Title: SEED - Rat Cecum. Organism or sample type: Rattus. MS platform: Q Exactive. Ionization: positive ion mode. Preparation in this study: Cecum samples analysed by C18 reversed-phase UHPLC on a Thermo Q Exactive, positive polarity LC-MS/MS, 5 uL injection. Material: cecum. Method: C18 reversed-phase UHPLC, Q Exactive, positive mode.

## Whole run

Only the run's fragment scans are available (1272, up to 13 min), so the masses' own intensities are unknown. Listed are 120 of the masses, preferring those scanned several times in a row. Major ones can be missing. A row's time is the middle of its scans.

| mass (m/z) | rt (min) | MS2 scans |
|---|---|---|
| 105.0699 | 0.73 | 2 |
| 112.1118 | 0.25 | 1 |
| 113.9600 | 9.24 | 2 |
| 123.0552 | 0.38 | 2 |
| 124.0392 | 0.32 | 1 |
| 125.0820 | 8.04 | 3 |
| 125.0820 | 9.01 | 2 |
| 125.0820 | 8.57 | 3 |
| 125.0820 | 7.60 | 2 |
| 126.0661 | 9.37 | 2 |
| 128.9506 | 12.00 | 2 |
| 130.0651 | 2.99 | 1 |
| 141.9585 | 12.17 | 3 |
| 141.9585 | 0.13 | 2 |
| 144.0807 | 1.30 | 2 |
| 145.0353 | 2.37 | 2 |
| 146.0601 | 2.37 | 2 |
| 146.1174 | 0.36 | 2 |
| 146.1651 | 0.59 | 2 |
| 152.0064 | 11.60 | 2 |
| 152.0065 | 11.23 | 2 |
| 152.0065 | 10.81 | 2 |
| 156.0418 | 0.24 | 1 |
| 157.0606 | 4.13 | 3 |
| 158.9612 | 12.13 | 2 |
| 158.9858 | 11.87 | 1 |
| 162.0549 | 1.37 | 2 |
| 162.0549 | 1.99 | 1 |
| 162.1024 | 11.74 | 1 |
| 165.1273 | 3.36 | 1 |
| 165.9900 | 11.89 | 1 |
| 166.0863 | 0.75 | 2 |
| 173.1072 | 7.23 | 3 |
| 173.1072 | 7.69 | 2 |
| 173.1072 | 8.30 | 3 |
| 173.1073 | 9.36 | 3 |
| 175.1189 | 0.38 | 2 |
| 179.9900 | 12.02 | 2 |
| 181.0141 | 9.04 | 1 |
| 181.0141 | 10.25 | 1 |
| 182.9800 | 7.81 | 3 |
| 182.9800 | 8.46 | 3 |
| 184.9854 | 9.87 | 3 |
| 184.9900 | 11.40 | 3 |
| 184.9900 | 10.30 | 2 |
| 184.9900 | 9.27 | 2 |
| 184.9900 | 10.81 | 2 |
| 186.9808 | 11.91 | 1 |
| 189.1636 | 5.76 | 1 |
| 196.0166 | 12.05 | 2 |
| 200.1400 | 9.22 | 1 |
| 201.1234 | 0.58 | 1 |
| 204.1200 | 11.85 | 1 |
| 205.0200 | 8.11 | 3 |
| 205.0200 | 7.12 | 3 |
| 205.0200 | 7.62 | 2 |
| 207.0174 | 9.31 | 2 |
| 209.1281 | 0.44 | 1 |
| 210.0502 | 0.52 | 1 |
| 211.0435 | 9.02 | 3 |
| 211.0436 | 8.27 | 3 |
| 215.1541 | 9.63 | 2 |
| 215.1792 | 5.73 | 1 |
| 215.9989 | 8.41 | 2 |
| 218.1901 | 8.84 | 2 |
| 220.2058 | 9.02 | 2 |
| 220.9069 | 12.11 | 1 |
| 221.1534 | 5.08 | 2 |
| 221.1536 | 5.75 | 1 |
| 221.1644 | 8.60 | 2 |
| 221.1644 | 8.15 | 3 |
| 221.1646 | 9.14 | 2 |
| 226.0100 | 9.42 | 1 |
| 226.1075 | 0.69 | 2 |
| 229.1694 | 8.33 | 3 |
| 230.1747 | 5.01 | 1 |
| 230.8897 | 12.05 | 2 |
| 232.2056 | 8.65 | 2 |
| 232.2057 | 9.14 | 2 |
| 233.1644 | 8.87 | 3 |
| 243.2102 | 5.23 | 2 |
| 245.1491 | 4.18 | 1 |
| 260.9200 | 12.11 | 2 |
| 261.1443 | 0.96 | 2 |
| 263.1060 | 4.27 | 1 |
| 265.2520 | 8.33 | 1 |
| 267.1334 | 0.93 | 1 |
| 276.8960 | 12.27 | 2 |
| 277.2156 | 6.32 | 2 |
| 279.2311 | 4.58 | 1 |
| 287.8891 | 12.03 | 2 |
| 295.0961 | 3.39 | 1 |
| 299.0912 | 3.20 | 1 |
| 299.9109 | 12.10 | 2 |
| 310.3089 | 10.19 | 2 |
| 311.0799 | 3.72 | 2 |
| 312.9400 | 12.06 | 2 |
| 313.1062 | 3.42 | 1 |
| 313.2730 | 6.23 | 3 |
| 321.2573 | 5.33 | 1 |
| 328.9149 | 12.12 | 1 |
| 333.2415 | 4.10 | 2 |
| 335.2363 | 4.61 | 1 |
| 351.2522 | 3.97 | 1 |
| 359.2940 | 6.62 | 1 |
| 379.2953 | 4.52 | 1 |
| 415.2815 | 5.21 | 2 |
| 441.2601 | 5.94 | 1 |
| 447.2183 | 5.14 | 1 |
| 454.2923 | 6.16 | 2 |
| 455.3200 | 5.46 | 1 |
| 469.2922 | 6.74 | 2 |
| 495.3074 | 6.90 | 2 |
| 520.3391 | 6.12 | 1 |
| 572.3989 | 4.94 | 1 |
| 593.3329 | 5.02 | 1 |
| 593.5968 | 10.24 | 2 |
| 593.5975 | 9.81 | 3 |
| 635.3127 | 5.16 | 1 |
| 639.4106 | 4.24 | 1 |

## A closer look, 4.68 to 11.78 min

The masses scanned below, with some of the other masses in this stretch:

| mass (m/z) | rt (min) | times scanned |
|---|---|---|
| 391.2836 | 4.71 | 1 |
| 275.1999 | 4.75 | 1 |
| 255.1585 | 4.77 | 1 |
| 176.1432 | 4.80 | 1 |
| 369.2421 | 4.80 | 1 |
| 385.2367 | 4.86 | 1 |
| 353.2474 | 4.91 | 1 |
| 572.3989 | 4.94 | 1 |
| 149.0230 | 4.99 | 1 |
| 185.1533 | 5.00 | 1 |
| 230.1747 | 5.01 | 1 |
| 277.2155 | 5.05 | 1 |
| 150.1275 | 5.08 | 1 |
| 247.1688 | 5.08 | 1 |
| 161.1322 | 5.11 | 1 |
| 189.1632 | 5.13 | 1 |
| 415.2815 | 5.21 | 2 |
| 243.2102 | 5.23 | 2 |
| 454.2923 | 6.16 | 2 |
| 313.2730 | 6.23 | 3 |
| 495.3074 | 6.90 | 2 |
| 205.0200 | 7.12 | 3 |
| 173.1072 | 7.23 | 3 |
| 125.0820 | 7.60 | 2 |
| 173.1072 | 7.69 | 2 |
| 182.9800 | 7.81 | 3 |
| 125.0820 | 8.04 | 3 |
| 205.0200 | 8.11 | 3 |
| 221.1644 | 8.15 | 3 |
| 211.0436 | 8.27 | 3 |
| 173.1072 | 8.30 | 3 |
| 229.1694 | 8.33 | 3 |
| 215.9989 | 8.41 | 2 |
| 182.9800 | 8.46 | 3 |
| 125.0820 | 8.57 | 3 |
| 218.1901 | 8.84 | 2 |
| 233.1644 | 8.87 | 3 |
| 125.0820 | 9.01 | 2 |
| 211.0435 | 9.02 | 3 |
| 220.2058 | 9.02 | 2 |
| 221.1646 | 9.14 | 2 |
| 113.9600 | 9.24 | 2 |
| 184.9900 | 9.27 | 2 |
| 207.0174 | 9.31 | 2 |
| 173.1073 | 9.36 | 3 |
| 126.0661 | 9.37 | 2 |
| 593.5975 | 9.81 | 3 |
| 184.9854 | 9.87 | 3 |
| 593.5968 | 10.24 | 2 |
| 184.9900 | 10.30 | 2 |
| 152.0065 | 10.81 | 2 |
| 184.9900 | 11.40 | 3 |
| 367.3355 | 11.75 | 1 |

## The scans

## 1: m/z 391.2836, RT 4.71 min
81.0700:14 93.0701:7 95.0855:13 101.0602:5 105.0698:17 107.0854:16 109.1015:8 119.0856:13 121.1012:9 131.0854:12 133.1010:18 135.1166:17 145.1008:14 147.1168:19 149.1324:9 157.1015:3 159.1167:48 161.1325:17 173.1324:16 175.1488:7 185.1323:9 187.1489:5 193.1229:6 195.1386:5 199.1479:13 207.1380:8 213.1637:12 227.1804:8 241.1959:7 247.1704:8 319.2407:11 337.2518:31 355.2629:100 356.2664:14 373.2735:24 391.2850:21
C24H39O4+; most likely C24H38O4 as [M+H]+. No structure assigned. Confidence 0.81. Class: Steroids and steroid derivatives.
Candidates for C24H38O4 [M+H]+, with the chance of each: CC(CCC(=O)O)C1CCC2C3CC(=O)C4CC(O)CCC4(C)C3CCC12C (0.09) | 3beta,7beta-Dihydroxychol-5-en-24-oic Acid, CC(CCC(=O)O)C1CCC2C3C(O)C=C4CC(O)CCC4(C)C3CCC12C (0.05) | not listed (0.86)
Fragment ions: 81.0700: C6H9+ | 93.0701: C7H9+ | 95.0855: C7H11+ | 101.0602: C5H9O2+ | 105.0698: C8H9+ | 107.0854: C8H11+ | 109.1015: C8H13+ | 119.0856: C9H11+ | 121.1012: C9H13+ | 131.0854: C10H11+ | 133.1010: C10H13+ | 135.1166: C10H15+ | 145.1008: C11H13+ | 147.1168: C11H15+ | 149.1324: C11H17+ | 159.1167: C12H15+ | 161.1325: C12H17+ | 173.1324: C13H17+ | 175.1488: C13H19+ | 185.1323: C14H17+ | 187.1489: C14H19+ | 193.1229: C12H17O2+ | 195.1386: C12H19O2+ | 199.1479: C15H19+ | 207.1380: C13H19O2+ | 213.1637: C16H21+ | 241.1959: C18H25+ | 319.2407: C24H31+ | 337.2518: C24H33O+ loss of 3 H2O | 355.2629: C24H35O2+ loss of 2 H2O | 373.2735: C24H37O3+ loss of H2O | 391.2850: C24H39O4+ precursor

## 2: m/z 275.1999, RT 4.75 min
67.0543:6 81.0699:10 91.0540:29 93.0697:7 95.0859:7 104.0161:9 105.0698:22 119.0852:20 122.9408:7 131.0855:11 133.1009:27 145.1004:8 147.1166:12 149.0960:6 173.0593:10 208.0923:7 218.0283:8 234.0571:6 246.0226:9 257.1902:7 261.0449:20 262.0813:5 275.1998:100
Composition C18H27O2+; not identified further. Confidence 1.00.
Fragment ions: 67.0543: C5H7+ | 81.0699: C6H9+ | 91.0540: C7H7+ | 93.0697: C7H9+ | 95.0859: C7H11+ | 105.0698: C8H9+ | 119.0852: C9H11+ | 131.0855: C10H11+ | 133.1009: C10H13+ | 145.1004: C11H13+ | 147.1166: C11H15+ | 149.0960: C10H13O+ | 257.1902: C18H25O+ loss of H2O | 275.1998: C18H27O2+ precursor

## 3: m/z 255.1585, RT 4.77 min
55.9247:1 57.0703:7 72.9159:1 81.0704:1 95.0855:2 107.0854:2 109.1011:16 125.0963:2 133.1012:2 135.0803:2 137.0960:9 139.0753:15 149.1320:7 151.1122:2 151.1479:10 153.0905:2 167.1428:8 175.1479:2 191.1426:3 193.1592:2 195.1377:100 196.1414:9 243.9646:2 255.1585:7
C14H23O4+; most likely C14H22O4 as [M+H]+. No structure assigned. Confidence 0.90.
Fragment ions: 57.0703: C4H9+ | 109.1011: C8H13+ | 137.0960: C9H13O+ | 139.0753: C8H11O2+ | 149.1320: C11H17+ | 151.1479: C11H19+ | 167.1428: C11H19O+ loss of C3H4O3 | 195.1377: C12H19O2+ loss of C2H4O2 | 255.1585: C14H23O4+ precursor

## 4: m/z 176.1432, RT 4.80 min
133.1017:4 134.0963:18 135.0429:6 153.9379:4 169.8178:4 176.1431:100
Composition C12H18N+; not identified further. Confidence 0.97.
Fragment ions: 133.1017: C10H13+ loss of C2H5N | 134.0963: C9H12N+ loss of C3H6 | 176.1431: C12H18N+ precursor

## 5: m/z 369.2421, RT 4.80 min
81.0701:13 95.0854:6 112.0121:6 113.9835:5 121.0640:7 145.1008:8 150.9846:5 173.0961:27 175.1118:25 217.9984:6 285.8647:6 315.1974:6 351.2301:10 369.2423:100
Composition C24H33O3+; not identified further. Confidence 1.00. Class: Steroids and steroid derivatives.
Candidates for C24H32O3 [M+H]+, with the chance of each: CC12CCC(O)CC1=CC(=O)C1C2CCC2(C)C(C3=CCCC3)C(=O)CC12 (0.07) | CC(CCC(=O)O)C1CCC2C3=CCC4=CC(=O)CCC4(C)C3=CCC21C (in silico) (0.06) | not listed (0.87)
Fragment ions: 81.0701: C6H9+ | 95.0854: C7H11+ | 121.0640: C8H9O+ | 145.1008: C11H13+ | 173.0961: C12H13O+ | 175.1118: C12H15O+ | 369.2423: C24H33O3+ precursor

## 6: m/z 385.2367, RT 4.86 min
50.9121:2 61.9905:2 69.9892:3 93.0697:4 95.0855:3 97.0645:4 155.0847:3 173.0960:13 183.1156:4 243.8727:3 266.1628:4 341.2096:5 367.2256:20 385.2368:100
Composition C24H33O4+; not identified further. Confidence 0.93.
Fragment ions: 93.0697: C7H9+ | 95.0855: C7H11+ | 97.0645: C6H9O+ | 155.0847: C12H11+ | 173.0960: C12H13O+ | 341.2096: C22H29O3+ loss of C2H4O | 367.2256: C24H31O3+ loss of H2O | 385.2368: C24H33O4+ precursor

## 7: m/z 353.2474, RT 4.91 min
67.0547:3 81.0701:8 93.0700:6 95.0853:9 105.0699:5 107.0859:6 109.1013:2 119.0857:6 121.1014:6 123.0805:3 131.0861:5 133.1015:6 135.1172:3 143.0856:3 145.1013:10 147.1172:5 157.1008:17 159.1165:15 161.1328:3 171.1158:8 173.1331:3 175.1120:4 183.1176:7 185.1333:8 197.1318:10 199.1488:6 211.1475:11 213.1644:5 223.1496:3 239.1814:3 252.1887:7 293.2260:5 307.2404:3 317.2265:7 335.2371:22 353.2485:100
Composition C24H33O2+; not identified further. Confidence 0.99.
Fragment ions: 67.0547: C5H7+ | 81.0701: C6H9+ | 93.0700: C7H9+ | 95.0853: C7H11+ | 105.0699: C8H9+ | 107.0859: C8H11+ | 109.1013: C8H13+ | 119.0857: C9H11+ | 121.1014: C9H13+ | 123.0805: C8H11O+ | 131.0861: C10H11+ | 133.1015: C10H13+ | 135.1172: C10H15+ | 143.0856: C11H11+ | 145.1013: C11H13+ | 147.1172: C11H15+ | 157.1008: C12H13+ | 159.1165: C12H15+ | 161.1328: C12H17+ | 171.1158: C13H15+ | 173.1331: C13H17+ | 175.1120: C12H15O+ | 183.1176: C14H15+ | 185.1333: C14H17+ | 197.1318: C15H17+ | 199.1488: C15H19+ | 211.1475: C16H19+ | 213.1644: C16H21+ | 293.2260: C22H29+ loss of C2H4O2 | 317.2265: C24H29+ loss of 2 H2O | 335.2371: C24H31O+ loss of H2O | 353.2485: C24H33O2+ precursor

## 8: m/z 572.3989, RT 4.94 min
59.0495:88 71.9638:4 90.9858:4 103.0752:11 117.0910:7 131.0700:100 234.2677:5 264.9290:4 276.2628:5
C27H58NO11+; most likely C27H54O11 as [M+NH4]+. No structure assigned. Confidence 0.98.
Candidates for C27H54O11 [M+NH4]+, with the chance of each: CC(O)COC(C)COC(C)COC(C)COC(C)COC(C)COC(C)COC(C)COC(C)C(=O)O (in silico) (0.10) | CC(O)COC(C)COC(C)COC(C)C(=O)OC(C)COC(C)COC(C)COC(C)COC(C)CO (0.08) | CC(O)COC(C)COC(C)COC(C)COC(C)COC(C)COC(C)COC(C)COCCC(=O)O (0.07) | not listed (0.75)
Fragment ions: 59.0495: C3H7O+ | 103.0752: C5H11O2+ | 117.0910: C6H13O2+ | 131.0700: C6H11O3+

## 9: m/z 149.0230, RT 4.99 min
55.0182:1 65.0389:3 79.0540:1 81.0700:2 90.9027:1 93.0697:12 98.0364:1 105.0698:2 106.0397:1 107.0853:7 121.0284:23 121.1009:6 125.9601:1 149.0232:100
Composition C8H5O3+; not identified further. Confidence 1.00.
Fragment ions: 65.0389: C5H5+ loss of C3O3 | 121.0284: C7H5O2+ loss of CO | 149.0232: C8H5O3+ precursor

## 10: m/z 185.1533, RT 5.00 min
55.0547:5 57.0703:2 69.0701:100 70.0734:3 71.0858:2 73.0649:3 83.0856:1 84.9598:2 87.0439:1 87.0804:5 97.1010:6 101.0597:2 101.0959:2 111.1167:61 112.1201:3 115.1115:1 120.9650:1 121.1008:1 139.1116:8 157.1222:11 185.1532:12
Composition C11H21O2+; not identified further. Confidence 1.00.
Fragment ions: 55.0547: C4H7+ | 69.0701: C5H9+ | 87.0804: C5H11O+ loss of C6H10O | 97.1010: C7H13+ loss of C4H8O2 | 111.1167: C8H15+ loss of C3H6O2 | 139.1116: C9H15O+ loss of C2H6O | 157.1222: C9H17O2+ loss of C2H4 | 185.1532: C11H21O2+ precursor

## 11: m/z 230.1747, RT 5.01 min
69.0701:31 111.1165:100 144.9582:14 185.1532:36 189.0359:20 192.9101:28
Composition C12H24NO3+; not identified further. Confidence 0.97.
Fragment ions: 69.0701: C5H9+ | 111.1165: C8H15+ | 185.1532: C11H21O2+ loss of CH3NO

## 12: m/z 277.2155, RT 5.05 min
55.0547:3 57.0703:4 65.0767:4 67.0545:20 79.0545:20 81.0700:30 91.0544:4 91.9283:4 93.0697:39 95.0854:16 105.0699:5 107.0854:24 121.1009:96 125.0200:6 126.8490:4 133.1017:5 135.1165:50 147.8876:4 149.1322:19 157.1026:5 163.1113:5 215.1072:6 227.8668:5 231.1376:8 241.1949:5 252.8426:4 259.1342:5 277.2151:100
Composition C18H29O2+; not identified further. Confidence 1.00.
Fragment ions: 57.0703: C4H9+ | 67.0545: C5H7+ | 79.0545: C6H7+ | 81.0700: C6H9+ | 91.0544: C7H7+ | 93.0697: C7H9+ | 95.0854: C7H11+ | 105.0699: C8H9+ | 107.0854: C8H11+ | 121.1009: C9H13+ | 133.1017: C10H13+ | 135.1165: C10H15+ | 149.1322: C11H17+ | 163.1113: C11H15O+ | 241.1949: C18H25+ loss of 2 H2O | 277.2151: C18H29O2+ precursor

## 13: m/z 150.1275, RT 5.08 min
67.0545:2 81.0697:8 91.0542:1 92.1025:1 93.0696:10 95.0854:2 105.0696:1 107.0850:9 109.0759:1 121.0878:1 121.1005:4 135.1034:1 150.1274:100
Composition C10H16N+; not identified further. Confidence 1.00.
Fragment ions: 67.0545: C5H7+ loss of C5H9N | 81.0697: C6H9+ loss of C4H7N | 91.0542: C7H7+ loss of C3H9N | 93.0696: C7H9+ loss of C3H7N | 95.0854: C7H11+ loss of C3H5N | 105.0696: C8H9+ loss of C2H7N | 107.0850: C8H11+ loss of C2H5N | 121.0878: C8H11N+• | 121.1005: C9H13+ loss of CH3N | 135.1034: C9H13N+• | 150.1274: C10H16N+ precursor

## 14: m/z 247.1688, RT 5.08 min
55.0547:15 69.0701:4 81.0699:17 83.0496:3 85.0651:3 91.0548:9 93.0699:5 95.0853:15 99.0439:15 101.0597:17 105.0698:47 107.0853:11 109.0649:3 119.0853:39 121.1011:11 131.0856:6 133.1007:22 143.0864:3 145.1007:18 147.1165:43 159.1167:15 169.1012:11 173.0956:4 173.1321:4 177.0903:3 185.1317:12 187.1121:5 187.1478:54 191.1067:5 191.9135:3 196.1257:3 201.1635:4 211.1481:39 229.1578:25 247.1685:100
Composition C16H23O2+; not identified further. Confidence 1.00.
Fragment ions: 55.0547: C4H7+ | 69.0701: C5H9+ | 81.0699: C6H9+ | 83.0496: C5H7O+ | 85.0651: C5H9O+ | 91.0548: C7H7+ | 93.0699: C7H9+ | 95.0853: C7H11+ | 99.0439: C5H7O2+ | 101.0597: C5H9O2+ | 105.0698: C8H9+ | 107.0853: C8H11+ | 109.0649: C7H9O+ | 119.0853: C9H11+ | 121.1011: C9H13+ | 131.0856: C10H11+ | 133.1007: C10H13+ | 143.0864: C11H11+ | 145.1007: C11H13+ | 147.1165: C11H15+ | 159.1167: C12H15+ loss of C4H8O2 | 169.1012: C13H13+ | 173.0956: C12H13O+ loss of C4H10O | 173.1321: C13H17+ loss of C3H6O2 | 177.0903: C11H13O2+ loss of C5H10 | 185.1317: C14H17+ loss of C2H6O2 | 187.1121: C13H15O+ loss of C3H8O | 187.1478: C14H19+ loss of C2H4O2 | 191.1067: C12H15O2+ loss of C4H8 | 201.1635: C15H21+ loss of CH2O2 | 211.1481: C16H19+ loss of 2 H2O | 229.1578: C16H21O+ loss of H2O | 247.1685: C16H23O2+ precursor

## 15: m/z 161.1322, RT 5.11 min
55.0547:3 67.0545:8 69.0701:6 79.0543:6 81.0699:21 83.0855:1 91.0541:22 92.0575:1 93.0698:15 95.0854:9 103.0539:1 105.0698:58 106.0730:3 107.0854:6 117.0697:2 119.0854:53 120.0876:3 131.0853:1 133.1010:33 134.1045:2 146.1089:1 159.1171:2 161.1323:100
Composition C12H17+; not identified further. Confidence 0.99.
Fragment ions: 55.0547: C4H7+ | 67.0545: C5H7+ loss of C7H10 | 69.0701: C5H9+ loss of C7H8 | 79.0543: C6H7+ loss of C6H10 | 81.0699: C6H9+ loss of C6H8 | 91.0541: C7H7+ loss of C5H10 | 93.0698: C7H9+ loss of C5H8 | 95.0854: C7H11+ loss of C5H6 | 105.0698: C8H9+ loss of C4H8 | 107.0854: C8H11+ loss of C4H6 | 119.0854: C9H11+ loss of C3H6 | 133.1010: C10H13+ loss of C2H4 | 161.1323: C12H17+ precursor

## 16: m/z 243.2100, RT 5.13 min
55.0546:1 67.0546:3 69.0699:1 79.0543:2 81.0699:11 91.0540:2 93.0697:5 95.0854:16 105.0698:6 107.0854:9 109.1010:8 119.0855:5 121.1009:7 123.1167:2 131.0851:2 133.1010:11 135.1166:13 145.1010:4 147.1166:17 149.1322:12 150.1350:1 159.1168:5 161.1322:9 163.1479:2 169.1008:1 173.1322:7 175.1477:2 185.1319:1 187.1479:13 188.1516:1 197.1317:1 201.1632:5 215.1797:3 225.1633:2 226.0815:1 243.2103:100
Composition C18H27+; not identified further. Confidence 1.00.
Fragment ions: 67.0546: C5H7+ | 69.0699: C5H9+ | 79.0543: C6H7+ | 81.0699: C6H9+ | 91.0540: C7H7+ | 93.0697: C7H9+ | 95.0854: C7H11+ | 105.0698: C8H9+ | 107.0854: C8H11+ | 109.1010: C8H13+ | 119.0855: C9H11+ | 121.1009: C9H13+ | 123.1167: C9H15+ | 131.0851: C10H11+ | 133.1010: C10H13+ | 135.1166: C10H15+ | 145.1010: C11H13+ loss of C7H14 | 147.1166: C11H15+ loss of C7H12 | 149.1322: C11H17+ loss of C7H10 | 159.1168: C12H15+ loss of C6H12 | 161.1322: C12H17+ loss of C6H10 | 163.1479: C12H19+ loss of C6H8 | 173.1322: C13H17+ loss of C5H10 | 175.1477: C13H19+ loss of C5H8 | 187.1479: C14H19+ loss of C4H8 | 201.1632: C15H21+ loss of C3H6 | 215.1797: C16H23+ loss of C2H4 | 243.2103: C18H27+ precursor

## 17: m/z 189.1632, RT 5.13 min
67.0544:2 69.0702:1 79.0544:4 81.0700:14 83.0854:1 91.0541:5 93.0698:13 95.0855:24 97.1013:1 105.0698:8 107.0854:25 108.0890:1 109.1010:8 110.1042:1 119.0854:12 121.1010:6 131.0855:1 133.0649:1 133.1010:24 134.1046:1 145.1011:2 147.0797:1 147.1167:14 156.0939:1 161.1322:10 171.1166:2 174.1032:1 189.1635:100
Composition C14H21+; not identified further. Confidence 1.00.
Fragment ions: 67.0544: C5H7+ | 79.0544: C6H7+ | 81.0700: C6H9+ | 91.0541: C7H7+ loss of C7H14 | 93.0698: C7H9+ loss of C7H12 | 95.0855: C7H11+ loss of C7H10 | 105.0698: C8H9+ loss of C6H12 | 107.0854: C8H11+ loss of C6H10 | 109.1010: C8H13+ loss of C6H8 | 119.0854: C9H11+ loss of C5H10 | 121.1010: C9H13+ loss of C5H8 | 133.1010: C10H13+ loss of C4H8 | 145.1011: C11H13+ loss of C3H8 | 147.1167: C11H15+ loss of C3H6 | 161.1322: C12H17+ loss of C2H4 | 189.1635: C14H21+ precursor

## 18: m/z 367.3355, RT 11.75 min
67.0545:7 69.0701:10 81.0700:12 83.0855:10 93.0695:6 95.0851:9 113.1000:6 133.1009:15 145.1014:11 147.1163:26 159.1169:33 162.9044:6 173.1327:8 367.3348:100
Composition C27H43+; not identified further. This scan alone may not settle the call. Confidence 0.96.
Fragment ions: 67.0545: C5H7+ | 69.0701: C5H9+ | 81.0700: C6H9+ | 83.0855: C6H11+ | 93.0695: C7H9+ | 95.0851: C7H11+ | 133.1009: C10H13+ | 145.1014: C11H13+ | 147.1163: C11H15+ | 159.1169: C12H15+ | 173.1327: C13H17+ | 367.3348: C27H43+ precursor

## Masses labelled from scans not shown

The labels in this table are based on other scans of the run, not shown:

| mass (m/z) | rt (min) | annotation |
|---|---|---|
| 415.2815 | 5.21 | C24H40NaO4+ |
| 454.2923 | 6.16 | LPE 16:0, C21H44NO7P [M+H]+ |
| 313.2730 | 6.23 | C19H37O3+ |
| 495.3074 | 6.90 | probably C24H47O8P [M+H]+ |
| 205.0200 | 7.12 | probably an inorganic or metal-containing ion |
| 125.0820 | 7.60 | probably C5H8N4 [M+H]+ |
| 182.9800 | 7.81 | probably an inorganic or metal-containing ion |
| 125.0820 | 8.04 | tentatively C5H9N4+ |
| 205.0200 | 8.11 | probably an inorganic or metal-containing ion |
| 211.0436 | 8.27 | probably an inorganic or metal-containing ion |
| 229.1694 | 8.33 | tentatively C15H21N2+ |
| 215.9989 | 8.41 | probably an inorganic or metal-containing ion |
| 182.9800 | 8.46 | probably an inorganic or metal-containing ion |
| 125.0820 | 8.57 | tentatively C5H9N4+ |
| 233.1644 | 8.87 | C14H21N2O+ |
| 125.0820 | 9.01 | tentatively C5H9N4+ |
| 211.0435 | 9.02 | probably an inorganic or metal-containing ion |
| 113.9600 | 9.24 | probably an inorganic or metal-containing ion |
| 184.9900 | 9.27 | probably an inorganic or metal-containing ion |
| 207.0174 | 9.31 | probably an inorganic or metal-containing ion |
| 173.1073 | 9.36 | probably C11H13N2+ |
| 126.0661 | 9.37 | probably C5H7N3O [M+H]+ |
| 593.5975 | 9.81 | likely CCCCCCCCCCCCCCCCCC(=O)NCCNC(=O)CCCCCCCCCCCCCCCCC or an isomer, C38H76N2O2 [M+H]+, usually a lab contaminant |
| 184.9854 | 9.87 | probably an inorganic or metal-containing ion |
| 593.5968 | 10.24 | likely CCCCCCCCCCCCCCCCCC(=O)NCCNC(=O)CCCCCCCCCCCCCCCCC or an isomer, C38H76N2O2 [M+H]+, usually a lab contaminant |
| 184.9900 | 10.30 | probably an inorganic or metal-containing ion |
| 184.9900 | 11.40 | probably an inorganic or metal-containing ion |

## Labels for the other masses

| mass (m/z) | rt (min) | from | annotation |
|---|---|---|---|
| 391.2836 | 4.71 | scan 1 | probably C24H38O4 [M+H]+ |
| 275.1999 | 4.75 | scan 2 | C18H27O2+ |
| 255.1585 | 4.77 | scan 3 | probably C14H22O4 [M+H]+ |
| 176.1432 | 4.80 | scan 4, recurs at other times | C12H18N+ (perhaps background, or a peak's tail) |
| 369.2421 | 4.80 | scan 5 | C24H33O3+ |
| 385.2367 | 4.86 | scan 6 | C24H33O4+ |
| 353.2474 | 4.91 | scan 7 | C24H33O2+ |
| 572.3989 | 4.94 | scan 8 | probably C27H54O11 [M+NH4]+ |
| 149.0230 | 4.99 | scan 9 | C8H5O3+ |
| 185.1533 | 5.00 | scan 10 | C11H21O2+ |
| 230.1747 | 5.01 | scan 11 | C12H24NO3+ |
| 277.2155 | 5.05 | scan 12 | C18H29O2+ |
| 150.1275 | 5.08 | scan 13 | C10H16N+ |
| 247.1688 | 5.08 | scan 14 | C16H23O2+ |
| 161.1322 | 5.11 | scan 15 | C12H17+ |
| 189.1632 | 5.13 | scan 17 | C14H21+ |
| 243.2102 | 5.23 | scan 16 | C18H27+ |
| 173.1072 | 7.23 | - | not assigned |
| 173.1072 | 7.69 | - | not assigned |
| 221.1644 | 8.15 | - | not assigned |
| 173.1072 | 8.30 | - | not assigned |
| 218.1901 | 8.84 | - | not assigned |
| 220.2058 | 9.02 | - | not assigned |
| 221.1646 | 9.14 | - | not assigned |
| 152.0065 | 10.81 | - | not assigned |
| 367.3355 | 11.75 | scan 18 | probably C27H43+ |